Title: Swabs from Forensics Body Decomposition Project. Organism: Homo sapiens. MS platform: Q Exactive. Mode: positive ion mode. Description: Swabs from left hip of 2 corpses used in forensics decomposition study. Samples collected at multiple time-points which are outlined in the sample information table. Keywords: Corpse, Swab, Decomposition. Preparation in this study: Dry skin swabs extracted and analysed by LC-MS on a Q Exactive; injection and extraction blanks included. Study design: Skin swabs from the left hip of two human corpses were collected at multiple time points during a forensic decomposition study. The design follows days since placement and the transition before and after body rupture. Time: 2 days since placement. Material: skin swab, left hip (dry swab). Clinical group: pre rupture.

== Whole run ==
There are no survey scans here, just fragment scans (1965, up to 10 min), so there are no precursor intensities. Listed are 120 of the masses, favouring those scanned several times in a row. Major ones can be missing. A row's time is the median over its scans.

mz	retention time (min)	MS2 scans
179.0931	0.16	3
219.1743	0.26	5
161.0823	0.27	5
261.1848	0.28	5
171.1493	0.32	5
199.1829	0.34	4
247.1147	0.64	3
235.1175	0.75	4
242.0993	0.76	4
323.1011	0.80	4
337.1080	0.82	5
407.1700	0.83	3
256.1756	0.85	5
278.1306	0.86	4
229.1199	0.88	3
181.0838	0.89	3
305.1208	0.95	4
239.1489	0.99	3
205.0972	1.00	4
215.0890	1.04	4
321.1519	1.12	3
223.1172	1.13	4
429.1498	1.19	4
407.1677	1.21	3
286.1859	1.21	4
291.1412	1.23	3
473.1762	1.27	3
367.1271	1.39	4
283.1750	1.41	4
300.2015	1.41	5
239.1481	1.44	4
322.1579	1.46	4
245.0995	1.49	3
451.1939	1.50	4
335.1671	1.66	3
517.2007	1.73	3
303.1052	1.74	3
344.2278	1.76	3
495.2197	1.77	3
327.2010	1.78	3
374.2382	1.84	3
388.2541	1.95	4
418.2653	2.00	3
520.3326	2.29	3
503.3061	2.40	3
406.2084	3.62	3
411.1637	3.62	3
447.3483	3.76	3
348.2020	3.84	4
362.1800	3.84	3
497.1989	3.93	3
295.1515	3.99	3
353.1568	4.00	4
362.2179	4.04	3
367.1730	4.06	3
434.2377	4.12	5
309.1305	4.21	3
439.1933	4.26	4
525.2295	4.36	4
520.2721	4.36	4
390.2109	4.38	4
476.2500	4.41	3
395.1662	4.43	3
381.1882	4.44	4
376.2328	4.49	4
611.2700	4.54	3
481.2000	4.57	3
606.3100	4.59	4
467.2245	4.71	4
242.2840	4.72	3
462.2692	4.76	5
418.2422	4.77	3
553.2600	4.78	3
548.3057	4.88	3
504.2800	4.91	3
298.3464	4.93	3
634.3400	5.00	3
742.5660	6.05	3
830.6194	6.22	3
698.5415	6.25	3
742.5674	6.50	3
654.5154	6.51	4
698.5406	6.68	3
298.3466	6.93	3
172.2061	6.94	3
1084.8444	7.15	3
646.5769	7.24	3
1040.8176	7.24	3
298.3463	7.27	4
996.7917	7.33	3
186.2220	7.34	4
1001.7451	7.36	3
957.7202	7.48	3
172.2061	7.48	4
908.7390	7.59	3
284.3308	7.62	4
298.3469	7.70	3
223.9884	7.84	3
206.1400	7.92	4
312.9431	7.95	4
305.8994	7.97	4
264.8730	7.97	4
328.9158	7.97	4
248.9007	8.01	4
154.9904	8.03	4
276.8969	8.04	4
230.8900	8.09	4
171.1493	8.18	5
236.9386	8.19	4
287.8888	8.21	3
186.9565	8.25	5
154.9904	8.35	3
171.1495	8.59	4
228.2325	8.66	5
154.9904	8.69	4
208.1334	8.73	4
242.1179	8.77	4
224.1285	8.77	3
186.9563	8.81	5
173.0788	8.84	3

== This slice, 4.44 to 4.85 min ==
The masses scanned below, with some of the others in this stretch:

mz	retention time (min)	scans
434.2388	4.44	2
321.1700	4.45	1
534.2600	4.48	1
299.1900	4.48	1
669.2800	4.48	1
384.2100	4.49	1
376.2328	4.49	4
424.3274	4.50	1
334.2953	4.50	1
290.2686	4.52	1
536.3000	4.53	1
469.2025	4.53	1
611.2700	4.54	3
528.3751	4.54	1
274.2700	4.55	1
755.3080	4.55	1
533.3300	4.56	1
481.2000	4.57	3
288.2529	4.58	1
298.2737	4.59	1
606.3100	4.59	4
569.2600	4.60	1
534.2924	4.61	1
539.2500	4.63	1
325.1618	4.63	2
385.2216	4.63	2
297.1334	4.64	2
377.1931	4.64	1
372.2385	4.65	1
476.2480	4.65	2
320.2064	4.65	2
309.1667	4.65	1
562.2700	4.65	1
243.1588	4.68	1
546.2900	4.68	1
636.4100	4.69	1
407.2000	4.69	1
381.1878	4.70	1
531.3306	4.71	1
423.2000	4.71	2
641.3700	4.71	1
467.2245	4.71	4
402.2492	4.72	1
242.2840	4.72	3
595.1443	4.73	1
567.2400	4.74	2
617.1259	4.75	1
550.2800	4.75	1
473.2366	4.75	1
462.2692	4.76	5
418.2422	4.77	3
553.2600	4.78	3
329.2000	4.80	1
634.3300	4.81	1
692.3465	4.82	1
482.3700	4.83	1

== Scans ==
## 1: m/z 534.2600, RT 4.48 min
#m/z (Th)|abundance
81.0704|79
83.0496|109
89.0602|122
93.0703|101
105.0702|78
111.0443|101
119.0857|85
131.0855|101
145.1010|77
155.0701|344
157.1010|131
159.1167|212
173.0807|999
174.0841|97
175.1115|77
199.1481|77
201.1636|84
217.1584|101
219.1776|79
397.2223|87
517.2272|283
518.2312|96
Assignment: Small ions: 159.1167 C12H15+, 157.1010 C12H13+, 145.1010 C11H13+, 131.0855 C10H11+, 119.0857 C9H11+, 111.0443 C6H7O2+, 105.0702 C8H9+, 93.0703 C7H9+, 89.0602 C4H9O2+, 83.0496 C5H7O+, 81.0704 C6H9+. Tentative formulas, best first: C30H36N3O6+, score 0.24.

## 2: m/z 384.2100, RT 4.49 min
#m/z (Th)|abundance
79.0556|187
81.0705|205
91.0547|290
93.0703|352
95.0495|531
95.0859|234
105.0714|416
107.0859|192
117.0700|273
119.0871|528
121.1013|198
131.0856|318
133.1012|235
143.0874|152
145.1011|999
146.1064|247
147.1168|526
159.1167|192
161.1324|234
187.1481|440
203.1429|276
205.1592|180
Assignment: Small ions: 161.1324 C12H17+, 159.1167 C12H15+, 147.1168 C11H15+, 145.1011 C11H13+, 131.0856 C10H11+, 121.1013 C9H13+, 117.0700 C9H9+, 107.0859 C8H11+, 95.0859 C7H11+, 95.0495 C6H7O+, 93.0703 C7H9+, 91.0547 C7H7+, 81.0705 C6H9+.

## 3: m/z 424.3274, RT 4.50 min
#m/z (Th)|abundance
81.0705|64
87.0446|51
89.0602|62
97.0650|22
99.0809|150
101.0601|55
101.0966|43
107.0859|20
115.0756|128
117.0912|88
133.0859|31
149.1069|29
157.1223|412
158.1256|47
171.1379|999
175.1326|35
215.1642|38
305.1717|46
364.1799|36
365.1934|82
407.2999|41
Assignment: C21H46NO7+; most likely C21H42O7 as [M+NH4]+. No structure assigned. Confidence 0.90.
Peak formulas, by exact mass: 407.2999 C21H43O7+; 171.1379 C10H19O2+; 157.1223 C9H17O2+; 117.0912 C6H13O2+; 115.0756 C6H11O2+; 101.0966 C6H13O+; 101.0601 C5H9O2+; 99.0809 C6H11O+; 89.0602 C4H9O2+; 87.0446 C4H7O2+; 81.0705 C6H9+
Candidates for C21H42O7 [M+NH4]+, with the chance of each: C=CCOCC(C)OCC(C)OCC(C)OCC(C)OCC(C)OCC(C)O, p=17%; C=CCOCCCOCCCOCCCOCCCOCCCOCCCO (in silico), p=4%; not listed, p=79%

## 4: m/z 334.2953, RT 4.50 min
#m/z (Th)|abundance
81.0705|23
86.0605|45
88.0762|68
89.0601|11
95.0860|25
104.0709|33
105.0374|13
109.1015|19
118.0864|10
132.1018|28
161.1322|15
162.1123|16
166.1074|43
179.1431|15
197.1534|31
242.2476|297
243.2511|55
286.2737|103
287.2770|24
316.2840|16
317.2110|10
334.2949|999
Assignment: Ion formula C18H40NO4+; adduct and structure open. Confidence 0.98.
Peak formulas, by exact mass: 334.2949 precursor; 316.2840 C18H38NO3+; 286.2737 C17H36NO2+; 242.2476 C15H32NO+; 179.1431 C12H19O+; 166.1074 C6H16NO4+; 162.1123 C7H16NO3+; 161.1322 C12H17+; 132.1018 C6H14NO2+; 109.1015 C8H13+; 104.0709 C4H10NO2+; 95.0860 C7H11+; 88.0762 C4H10NO+; 86.0605 C4H8NO+; 81.0705 C6H9+

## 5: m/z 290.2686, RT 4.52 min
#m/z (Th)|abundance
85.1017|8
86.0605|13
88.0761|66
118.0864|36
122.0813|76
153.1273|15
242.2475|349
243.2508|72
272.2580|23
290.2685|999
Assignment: C16H36NO3+; most likely C16H35NO3 as [M+H]+. No structure assigned. Confidence 0.81. Likely class: Organonitrogen compounds.
Peak formulas, by exact mass: 290.2685 precursor; 272.2580 C16H34NO2+; 242.2475 C15H32NO+; 153.1273 C10H17O+; 122.0813 C4H12NO3+; 118.0864 C5H12NO2+; 88.0761 C4H10NO+
Candidates for C16H35NO3 [M+H]+, with the chance of each: N,N-bis(2-hydroxyethyl)dodecan-1-amine oxide, CCCCCCCCCCCC[N+]([O-])(CCO)CCO, p=46%; not listed, p=54%

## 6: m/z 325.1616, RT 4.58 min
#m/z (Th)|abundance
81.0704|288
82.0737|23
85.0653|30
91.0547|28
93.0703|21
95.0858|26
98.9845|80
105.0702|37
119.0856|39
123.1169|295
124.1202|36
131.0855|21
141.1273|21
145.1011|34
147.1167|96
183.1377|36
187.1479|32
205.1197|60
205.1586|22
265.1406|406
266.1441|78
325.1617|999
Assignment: C15H26NaO6+; most likely C15H26O6 as [M+Na]+. No structure assigned. Confidence 0.95. Likely class: Carboxylic acids and derivatives.
Peak formulas, by exact mass: 325.1617 precursor; 265.1406 C13H22NaO4+; 205.1586 C14H21O+; 205.1197 C11H18NaO2+; 187.1479 C14H19+; 183.1377 C11H19O2+; 147.1167 C11H15+; 145.1011 C11H13+; 141.1273 C9H17O+; 131.0855 C10H11+; 123.1169 C9H15+; 119.0856 C9H11+; 105.0702 C8H9+; 95.0858 C7H11+; 93.0703 C7H9+; 91.0547 C7H7+; 85.0653 C5H9O+; 81.0704 C6H9+
Candidates for C15H26O6 [M+Na]+, with the chance of each: (3,6-diacetyloxy-2,4-dimethylheptyl) acetate, CC(=O)OCC(C)C(OC(C)=O)C(C)CC(C)OC(C)=O, p=5%; [(3R,4S,6R)-4,6-diacetyloxy-7-methyloctan-3-yl] acetate, CCC(OC(C)=O)C(CC(OC(C)=O)C(C)C)OC(C)=O, p=4%; CCCCCC(OC(C)=O)C(CCOC(C)=O)OC(C)=O (in silico), p=3%; not listed, p=88%

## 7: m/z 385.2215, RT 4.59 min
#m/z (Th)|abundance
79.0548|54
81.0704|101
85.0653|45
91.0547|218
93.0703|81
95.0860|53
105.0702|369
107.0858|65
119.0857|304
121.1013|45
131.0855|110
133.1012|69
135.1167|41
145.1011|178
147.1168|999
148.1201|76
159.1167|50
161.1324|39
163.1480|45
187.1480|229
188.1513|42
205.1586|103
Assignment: C20H33O7+; most likely C20H32O7 as [M+H]+. No structure assigned. Confidence 0.93.
Peak formulas, by exact mass: 205.1586 C14H21O+; 187.1480 C14H19+; 163.1480 C12H19+; 159.1167 C12H15+; 147.1168 C11H15+; 145.1011 C11H13+; 135.1167 C10H15+; 131.0855 C10H11+; 121.1013 C9H13+; 119.0857 C9H11+; 107.0858 C8H11+; 105.0702 C8H9+; 95.0860 C7H11+; 93.0703 C7H9+; 91.0547 C7H7+; 85.0653 C5H9O+; 81.0704 C6H9+; 79.0548 C6H7+

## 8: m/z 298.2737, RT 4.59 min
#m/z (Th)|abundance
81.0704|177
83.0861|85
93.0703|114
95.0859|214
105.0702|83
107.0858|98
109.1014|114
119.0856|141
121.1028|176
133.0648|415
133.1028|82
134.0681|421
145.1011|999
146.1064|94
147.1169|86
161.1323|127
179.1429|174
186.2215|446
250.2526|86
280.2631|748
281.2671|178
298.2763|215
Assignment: C18H36NO2+; most likely C18H35NO2 as [M+H]+. No structure assigned. Confidence 0.84.
Peak formulas, by exact mass: 298.2763 precursor; 280.2631 C18H34NO+; 250.2526 C17H32N+; 186.2215 C12H28N+; 161.1323 C12H17+; 147.1169 C11H15+; 145.1011 C11H13+; 119.0856 C9H11+; 109.1014 C8H13+; 107.0858 C8H11+; 105.0702 C8H9+; 95.0859 C7H11+; 93.0703 C7H9+; 83.0861 C6H11+; 81.0704 C6H9+

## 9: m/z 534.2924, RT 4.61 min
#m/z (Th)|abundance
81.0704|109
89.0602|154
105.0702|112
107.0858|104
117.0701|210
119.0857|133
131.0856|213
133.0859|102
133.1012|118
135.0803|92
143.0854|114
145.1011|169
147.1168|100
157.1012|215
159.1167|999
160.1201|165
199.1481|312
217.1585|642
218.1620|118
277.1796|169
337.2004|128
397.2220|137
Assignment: C25H44NO11+; most likely C25H40O11 as [M+NH4]+. No structure assigned. Confidence 0.99.
Peak formulas, by exact mass: 397.2220 C21H33O7+; 337.2004 C19H29O5+; 277.1796 C17H25O3+; 217.1585 C15H21O+; 199.1481 C15H19+; 159.1167 C12H15+; 157.1012 C12H13+; 147.1168 C11H15+; 145.1011 C11H13+; 143.0854 C11H11+; 135.0803 C9H11O+; 131.0856 C10H11+; 119.0857 C9H11+; 117.0701 C9H9+; 107.0858 C8H11+; 105.0702 C8H9+; 89.0602 C4H9O2+; 81.0704 C6H9+

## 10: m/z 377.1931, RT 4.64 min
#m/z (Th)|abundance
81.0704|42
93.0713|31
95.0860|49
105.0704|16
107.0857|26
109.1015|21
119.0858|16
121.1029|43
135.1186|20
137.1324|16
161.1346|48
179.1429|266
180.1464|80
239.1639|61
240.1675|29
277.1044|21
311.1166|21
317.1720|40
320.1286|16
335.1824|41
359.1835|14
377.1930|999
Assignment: C19H30NaO6+; most likely C19H30O6 as [M+Na]+. No structure assigned. Confidence 0.97.
Peak formulas, by exact mass: 377.1930 precursor; 359.1835 C19H28NaO5+; 335.1824 C17H28NaO5+; 317.1720 C17H26NaO4+; 277.1044 C13H18NaO5+; 239.1639 C14H23O3+; 179.1429 C12H19O+; 137.1324 C10H17+; 119.0858 C9H11+; 109.1015 C8H13+; 107.0857 C8H11+; 105.0704 C8H9+; 95.0860 C7H11+; 81.0704 C6H9+

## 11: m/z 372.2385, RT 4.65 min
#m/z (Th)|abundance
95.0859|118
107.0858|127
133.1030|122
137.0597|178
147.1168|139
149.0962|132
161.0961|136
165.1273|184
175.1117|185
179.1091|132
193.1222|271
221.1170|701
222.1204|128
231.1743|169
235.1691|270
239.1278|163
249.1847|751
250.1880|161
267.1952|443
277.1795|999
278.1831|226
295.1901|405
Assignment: Appears at about the same time as scan 10, and together they fit one molecule, C19H30O6, as [M+Na]+ there and [M+NH4]+ here. The ion is then C19H34NO6+.
Peak formulas, by exact mass: 295.1901 C17H27O4+; 277.1795 C17H25O3+; 267.1952 C16H27O3+; 249.1847 C16H25O2+; 239.1278 C13H19O4+; 235.1691 C15H23O2+; 231.1743 C16H23O+; 193.1222 C12H17O2+; 175.1117 C12H15O+; 165.1273 C11H17O+; 161.0961 C11H13O+; 149.0962 C10H13O+; 147.1168 C11H15+; 137.0597 C8H9O2+; 107.0858 C8H11+; 95.0859 C7H11+

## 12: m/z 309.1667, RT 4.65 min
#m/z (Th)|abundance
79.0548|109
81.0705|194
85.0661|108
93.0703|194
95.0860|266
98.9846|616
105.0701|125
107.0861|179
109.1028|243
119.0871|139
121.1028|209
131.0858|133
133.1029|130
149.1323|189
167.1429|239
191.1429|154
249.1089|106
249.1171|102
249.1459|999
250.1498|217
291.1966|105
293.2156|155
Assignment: Precursor loses C2H4O2 to 249.1459. Small ions: 149.1323 C11H17+, 131.0858 C10H11+, 107.0861 C8H11+, 105.0701 C8H9+, 95.0860 C7H11+, 93.0703 C7H9+, 81.0705 C6H9+, 79.0548 C6H7+. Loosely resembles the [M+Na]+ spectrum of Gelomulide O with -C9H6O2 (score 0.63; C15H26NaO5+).

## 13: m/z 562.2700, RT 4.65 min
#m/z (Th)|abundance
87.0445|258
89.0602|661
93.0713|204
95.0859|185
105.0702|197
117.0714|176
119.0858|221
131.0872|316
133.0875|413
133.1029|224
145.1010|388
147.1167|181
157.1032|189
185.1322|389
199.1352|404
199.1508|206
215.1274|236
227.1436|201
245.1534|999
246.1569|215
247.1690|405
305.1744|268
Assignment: Small ions: 147.1167 C11H15+, 145.1010 C11H13+, 119.0858 C9H11+, 105.0702 C8H9+, 95.0859 C7H11+, 89.0602 C4H9O2+, 87.0445 C4H7O2+.

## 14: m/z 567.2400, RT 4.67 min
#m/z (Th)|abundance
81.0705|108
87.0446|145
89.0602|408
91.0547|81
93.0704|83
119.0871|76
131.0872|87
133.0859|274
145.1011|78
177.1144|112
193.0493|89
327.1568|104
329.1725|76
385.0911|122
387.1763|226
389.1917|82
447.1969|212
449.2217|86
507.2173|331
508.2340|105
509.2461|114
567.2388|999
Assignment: C26H40NaO12+; most likely C26H40O12 as [M+Na]+. No structure assigned. Another ion of the same compound would help confirm this. Confidence 0.87.
Peak formulas, by exact mass: 567.2388 precursor; 329.1725 C18H26NaO4+; 327.1568 C18H24NaO4+; 193.0493 C10H9O4+; 145.1011 C11H13+; 93.0704 C7H9+; 91.0547 C7H7+; 89.0602 C4H9O2+; 87.0446 C4H7O2+; 81.0705 C6H9+

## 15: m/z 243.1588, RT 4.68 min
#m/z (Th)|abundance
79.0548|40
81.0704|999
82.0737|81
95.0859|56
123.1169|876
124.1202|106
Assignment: C13H23O4+; most likely C13H22O4 as [M+H]+. No structure assigned. Confidence 0.94.
Peak formulas, by exact mass: 123.1169 C9H15+; 95.0859 C7H11+; 81.0704 C6H9+; 79.0548 C6H7+

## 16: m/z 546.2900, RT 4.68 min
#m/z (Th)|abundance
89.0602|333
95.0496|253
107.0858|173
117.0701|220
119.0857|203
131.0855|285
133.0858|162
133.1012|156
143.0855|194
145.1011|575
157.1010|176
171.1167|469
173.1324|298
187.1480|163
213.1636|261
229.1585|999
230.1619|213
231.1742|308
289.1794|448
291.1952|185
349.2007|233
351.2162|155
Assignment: C26H44NO11+; most likely C26H40O11 as [M+NH4]+. No structure assigned. Confidence 0.96.
Peak formulas, by exact mass: 351.2162 C20H31O5+; 349.2007 C20H29O5+; 291.1952 C18H27O3+; 289.1794 C18H25O3+; 231.1742 C16H23O+; 229.1585 C16H21O+; 213.1636 C16H21+; 187.1480 C14H19+; 173.1324 C13H17+; 171.1167 C13H15+; 157.1010 C12H13+; 145.1011 C11H13+; 143.0855 C11H11+; 131.0855 C10H11+; 119.0857 C9H11+; 117.0701 C9H9+; 107.0858 C8H11+; 95.0496 C6H7O+; 89.0602 C4H9O2+

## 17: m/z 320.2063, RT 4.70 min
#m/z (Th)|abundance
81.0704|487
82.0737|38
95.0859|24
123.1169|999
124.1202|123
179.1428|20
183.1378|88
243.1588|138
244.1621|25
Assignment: Elutes with scan 6, and together they fit one molecule, C15H26O6, as [M+Na]+ there and [M+NH4]+ here. The ion is then C15H30NO6+.
Peak formulas, by exact mass: 243.1588 C13H23O4+; 183.1378 C11H19O2+; 123.1169 C9H15+; 81.0704 C6H9+
Candidates for C15H26O6 [M+NH4]+, with the chance of each: 2,2-bis(acetyloxymethyl)heptyl acetate, CCCCCC(COC(C)=O)(COC(C)=O)COC(C)=O, p=32%; (6,7-diacetyloxy-5-ethylheptyl) acetate, CCC(CCCCOC(C)=O)C(COC(C)=O)OC(C)=O, p=4%; CCCCCCC(OC(C)=O)C(COC(C)=O)OC(C)=O (in silico), p=4%; not listed, p=60%

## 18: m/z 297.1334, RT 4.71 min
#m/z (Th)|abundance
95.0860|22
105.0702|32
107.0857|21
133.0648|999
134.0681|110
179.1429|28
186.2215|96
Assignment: C15H21O6+; most likely C15H20O6 as [M+H]+. No structure assigned. Confidence 0.92.
Peak formulas, by exact mass: 133.0648 C9H9O+

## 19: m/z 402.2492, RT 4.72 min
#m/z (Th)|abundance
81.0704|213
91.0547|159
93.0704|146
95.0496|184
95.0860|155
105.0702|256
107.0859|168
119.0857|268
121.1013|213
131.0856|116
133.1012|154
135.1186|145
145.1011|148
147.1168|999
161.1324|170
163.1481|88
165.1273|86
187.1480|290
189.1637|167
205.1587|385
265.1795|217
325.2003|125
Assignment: Comes out with scan 7, and the two masses fit one molecule, C20H32O7, as [M+H]+ there and [M+NH4]+ here. So this ion is probably C20H36NO7+.
Peak formulas, by exact mass: 325.2003 C18H29O5+; 265.1795 C16H25O3+; 205.1587 C14H21O+; 189.1637 C14H21+; 187.1480 C14H19+; 165.1273 C11H17O+; 163.1481 C12H19+; 161.1324 C12H17+; 147.1168 C11H15+; 145.1011 C11H13+; 131.0856 C10H11+; 121.1013 C9H13+; 119.0857 C9H11+; 107.0859 C8H11+; 105.0702 C8H9+; 95.0860 C7H11+; 95.0496 C6H7O+; 93.0704 C7H9+; 91.0547 C7H7+; 81.0704 C6H9+

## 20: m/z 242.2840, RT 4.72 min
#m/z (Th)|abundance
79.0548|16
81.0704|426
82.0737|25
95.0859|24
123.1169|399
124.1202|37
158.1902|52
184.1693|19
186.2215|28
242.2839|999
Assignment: Ion formula C16H36N+; adduct and structure open.

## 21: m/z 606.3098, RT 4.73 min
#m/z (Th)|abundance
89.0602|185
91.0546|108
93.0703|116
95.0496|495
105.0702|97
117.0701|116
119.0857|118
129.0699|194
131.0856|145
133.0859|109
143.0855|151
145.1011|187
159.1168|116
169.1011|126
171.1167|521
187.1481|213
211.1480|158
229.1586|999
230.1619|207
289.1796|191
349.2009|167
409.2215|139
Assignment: C28H48NO13+; most likely C28H44O13 as [M+NH4]+. No structure assigned. Confidence 0.98.
Peak formulas, by exact mass: 409.2215 C22H33O7+; 349.2009 C20H29O5+; 289.1796 C18H25O3+; 229.1586 C16H21O+; 211.1480 C16H19+; 187.1481 C14H19+; 171.1167 C13H15+; 169.1011 C13H13+; 159.1168 C12H15+; 145.1011 C11H13+; 143.0855 C11H11+; 131.0856 C10H11+; 129.0699 C10H9+; 119.0857 C9H11+; 117.0701 C9H9+; 105.0702 C8H9+; 95.0496 C6H7O+; 93.0703 C7H9+; 91.0546 C7H7+; 89.0602 C4H9O2+

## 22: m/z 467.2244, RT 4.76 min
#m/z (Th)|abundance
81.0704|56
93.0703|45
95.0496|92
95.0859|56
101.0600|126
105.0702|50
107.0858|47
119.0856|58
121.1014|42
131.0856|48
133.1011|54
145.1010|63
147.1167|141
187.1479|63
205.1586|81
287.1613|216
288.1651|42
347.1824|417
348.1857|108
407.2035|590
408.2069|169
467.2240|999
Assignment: C22H36NaO9+; most likely C22H36O9 as [M+Na]+. No structure assigned. Confidence 0.82.
Peak formulas, by exact mass: 467.2240 precursor; 407.2035 C20H32NaO7+; 347.1824 C18H28NaO5+; 287.1613 C16H24NaO3+; 205.1586 C14H21O+; 187.1479 C14H19+; 147.1167 C11H15+; 145.1010 C11H13+; 131.0856 C10H11+; 121.1014 C9H13+; 119.0856 C9H11+; 107.0858 C8H11+; 105.0702 C8H9+; 101.0600 C5H9O2+; 95.0859 C7H11+; 95.0496 C6H7O+; 93.0703 C7H9+; 81.0704 C6H9+

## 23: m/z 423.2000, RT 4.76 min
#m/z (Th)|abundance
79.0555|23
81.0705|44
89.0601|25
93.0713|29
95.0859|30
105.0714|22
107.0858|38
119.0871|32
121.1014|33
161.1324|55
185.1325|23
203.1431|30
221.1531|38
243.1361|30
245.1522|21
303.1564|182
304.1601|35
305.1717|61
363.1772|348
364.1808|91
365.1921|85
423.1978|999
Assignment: C20H32NaO8+; most likely C20H32O8 as [M+Na]+. No structure assigned. Confidence 0.98.
Peak formulas, by exact mass: 423.1978 precursor; 363.1772 C18H28NaO6+; 305.1717 C16H26NaO4+; 303.1564 C16H24NaO4+; 245.1522 C14H22NaO2+; 243.1361 C14H20NaO2+; 221.1531 C14H21O2+; 203.1431 C14H19O+; 185.1325 C14H17+; 161.1324 C12H17+; 121.1014 C9H13+; 107.0858 C8H11+; 95.0859 C7H11+; 89.0601 C4H9O2+; 81.0705 C6H9+

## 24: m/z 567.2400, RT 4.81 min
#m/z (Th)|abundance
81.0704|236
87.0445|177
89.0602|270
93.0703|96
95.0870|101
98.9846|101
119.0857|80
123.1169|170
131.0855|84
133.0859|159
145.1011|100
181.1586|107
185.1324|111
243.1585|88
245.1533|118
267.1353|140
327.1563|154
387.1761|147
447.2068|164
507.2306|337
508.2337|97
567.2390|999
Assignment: C26H40NaO12+; most likely C26H40O12 as [M+Na]+. No structure assigned. Another ion of the same compound would help confirm this. Confidence 0.93.
Peak formulas, by exact mass: 567.2390 precursor; 327.1563 C18H24NaO4+; 267.1353 C16H20NaO2+; 245.1533 C16H21O2+; 243.1585 C13H23O4+; 185.1324 C14H17+; 181.1586 C12H21O+; 145.1011 C11H13+; 131.0855 C10H11+; 123.1169 C9H15+; 119.0857 C9H11+; 93.0703 C7H9+; 89.0602 C4H9O2+; 87.0445 C4H7O2+; 81.0704 C6H9+

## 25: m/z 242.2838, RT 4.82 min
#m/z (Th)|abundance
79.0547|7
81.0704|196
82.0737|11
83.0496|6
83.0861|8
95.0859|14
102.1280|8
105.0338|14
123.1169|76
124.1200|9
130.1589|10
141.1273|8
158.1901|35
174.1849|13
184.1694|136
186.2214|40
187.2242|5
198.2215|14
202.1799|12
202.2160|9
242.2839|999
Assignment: Ion formula C16H36N+; adduct and structure open.

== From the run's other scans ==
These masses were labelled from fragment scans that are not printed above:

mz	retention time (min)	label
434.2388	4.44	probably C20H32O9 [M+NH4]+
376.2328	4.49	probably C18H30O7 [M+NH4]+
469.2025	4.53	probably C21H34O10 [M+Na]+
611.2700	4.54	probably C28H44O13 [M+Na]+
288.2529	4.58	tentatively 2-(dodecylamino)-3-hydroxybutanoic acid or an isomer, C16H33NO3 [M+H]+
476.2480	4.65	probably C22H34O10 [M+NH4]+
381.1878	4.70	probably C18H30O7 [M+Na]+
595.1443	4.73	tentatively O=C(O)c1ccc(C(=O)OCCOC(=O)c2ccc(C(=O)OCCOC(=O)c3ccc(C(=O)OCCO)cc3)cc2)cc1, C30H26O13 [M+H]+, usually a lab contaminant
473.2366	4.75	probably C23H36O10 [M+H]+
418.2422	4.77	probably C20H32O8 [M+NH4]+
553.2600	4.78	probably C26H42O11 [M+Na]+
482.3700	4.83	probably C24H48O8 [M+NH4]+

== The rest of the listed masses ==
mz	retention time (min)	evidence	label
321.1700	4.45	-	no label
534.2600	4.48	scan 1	no label
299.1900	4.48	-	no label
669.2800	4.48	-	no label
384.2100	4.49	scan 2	no label
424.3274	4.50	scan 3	probably C21H42O7 [M+NH4]+
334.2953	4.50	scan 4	C18H40NO4+
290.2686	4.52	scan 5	probably C16H35NO3 [M+H]+
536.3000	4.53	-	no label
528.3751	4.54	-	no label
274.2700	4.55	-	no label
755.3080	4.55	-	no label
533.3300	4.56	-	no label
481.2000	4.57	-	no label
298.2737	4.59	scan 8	probably C18H35NO2 [M+H]+
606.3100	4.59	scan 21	probably C28H44O13 [M+NH4]+
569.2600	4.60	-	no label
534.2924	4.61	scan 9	probably C25H40O11 [M+NH4]+
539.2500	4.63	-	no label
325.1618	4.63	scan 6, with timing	probably [M+Na]+ of the molecule that gives 320.2064 (C15H26O6)
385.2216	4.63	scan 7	probably C20H32O7 [M+H]+
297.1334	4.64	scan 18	probably C15H20O6 [M+H]+
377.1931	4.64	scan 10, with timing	probably [M+Na]+ of the molecule that gives 372.2385 (C19H30O6)
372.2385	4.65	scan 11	probably C19H30O6 [M+NH4]+
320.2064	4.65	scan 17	probably C15H26O6 [M+NH4]+
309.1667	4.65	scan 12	no label
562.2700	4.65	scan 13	no label
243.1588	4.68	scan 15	probably C13H22O4 [M+H]+
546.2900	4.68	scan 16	probably C26H40O11 [M+NH4]+
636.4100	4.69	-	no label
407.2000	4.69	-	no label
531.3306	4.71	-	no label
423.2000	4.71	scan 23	probably C20H32O8 [M+Na]+
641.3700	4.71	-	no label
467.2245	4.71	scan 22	probably C22H36O9 [M+Na]+
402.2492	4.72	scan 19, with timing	probably [M+NH4]+ of the molecule that gives 385.2216 (C20H32O7)
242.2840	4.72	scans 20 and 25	probably C16H36N+
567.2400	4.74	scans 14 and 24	probably C26H40O12 [M+Na]+
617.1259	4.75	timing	probably [M+Na]+ of the molecule that gives 595.1443 (C30H26O13), usually a lab contaminant
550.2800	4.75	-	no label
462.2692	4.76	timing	probably [M+NH4]+ of the molecule that gives 467.2245 (C22H36O9)
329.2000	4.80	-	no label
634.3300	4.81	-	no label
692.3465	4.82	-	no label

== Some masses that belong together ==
- At 4.63 min, 2 masses probably come from one molecule, C20H32O7: 385.2216 [M+H]+ and 402.2492 [M+NH4]+.
- At 4.65 min, 2 masses probably come from one molecule, C19H30O6: 372.2385 [M+NH4]+ and 377.1931 [M+Na]+.
- At 4.65 min, 2 masses probably come from one molecule, C15H26O6: 320.2064 [M+NH4]+ and 325.1618 [M+Na]+.
- At 4.71 min, 2 masses probably come from one molecule, C22H36O9: 467.2245 [M+Na]+ and 462.2692 [M+NH4]+.
- At 4.73 min, 2 masses probably come from one molecule, tentatively O=C(O)c1ccc(C(=O)OCCOC(=O)c2ccc(C(=O)OCCOC(=O)c3ccc(C(=O)OCCO)cc3)cc2)cc1 (C30H26O13), usually a lab contaminant: 595.1443 [M+H]+ and 617.1259 [M+Na]+.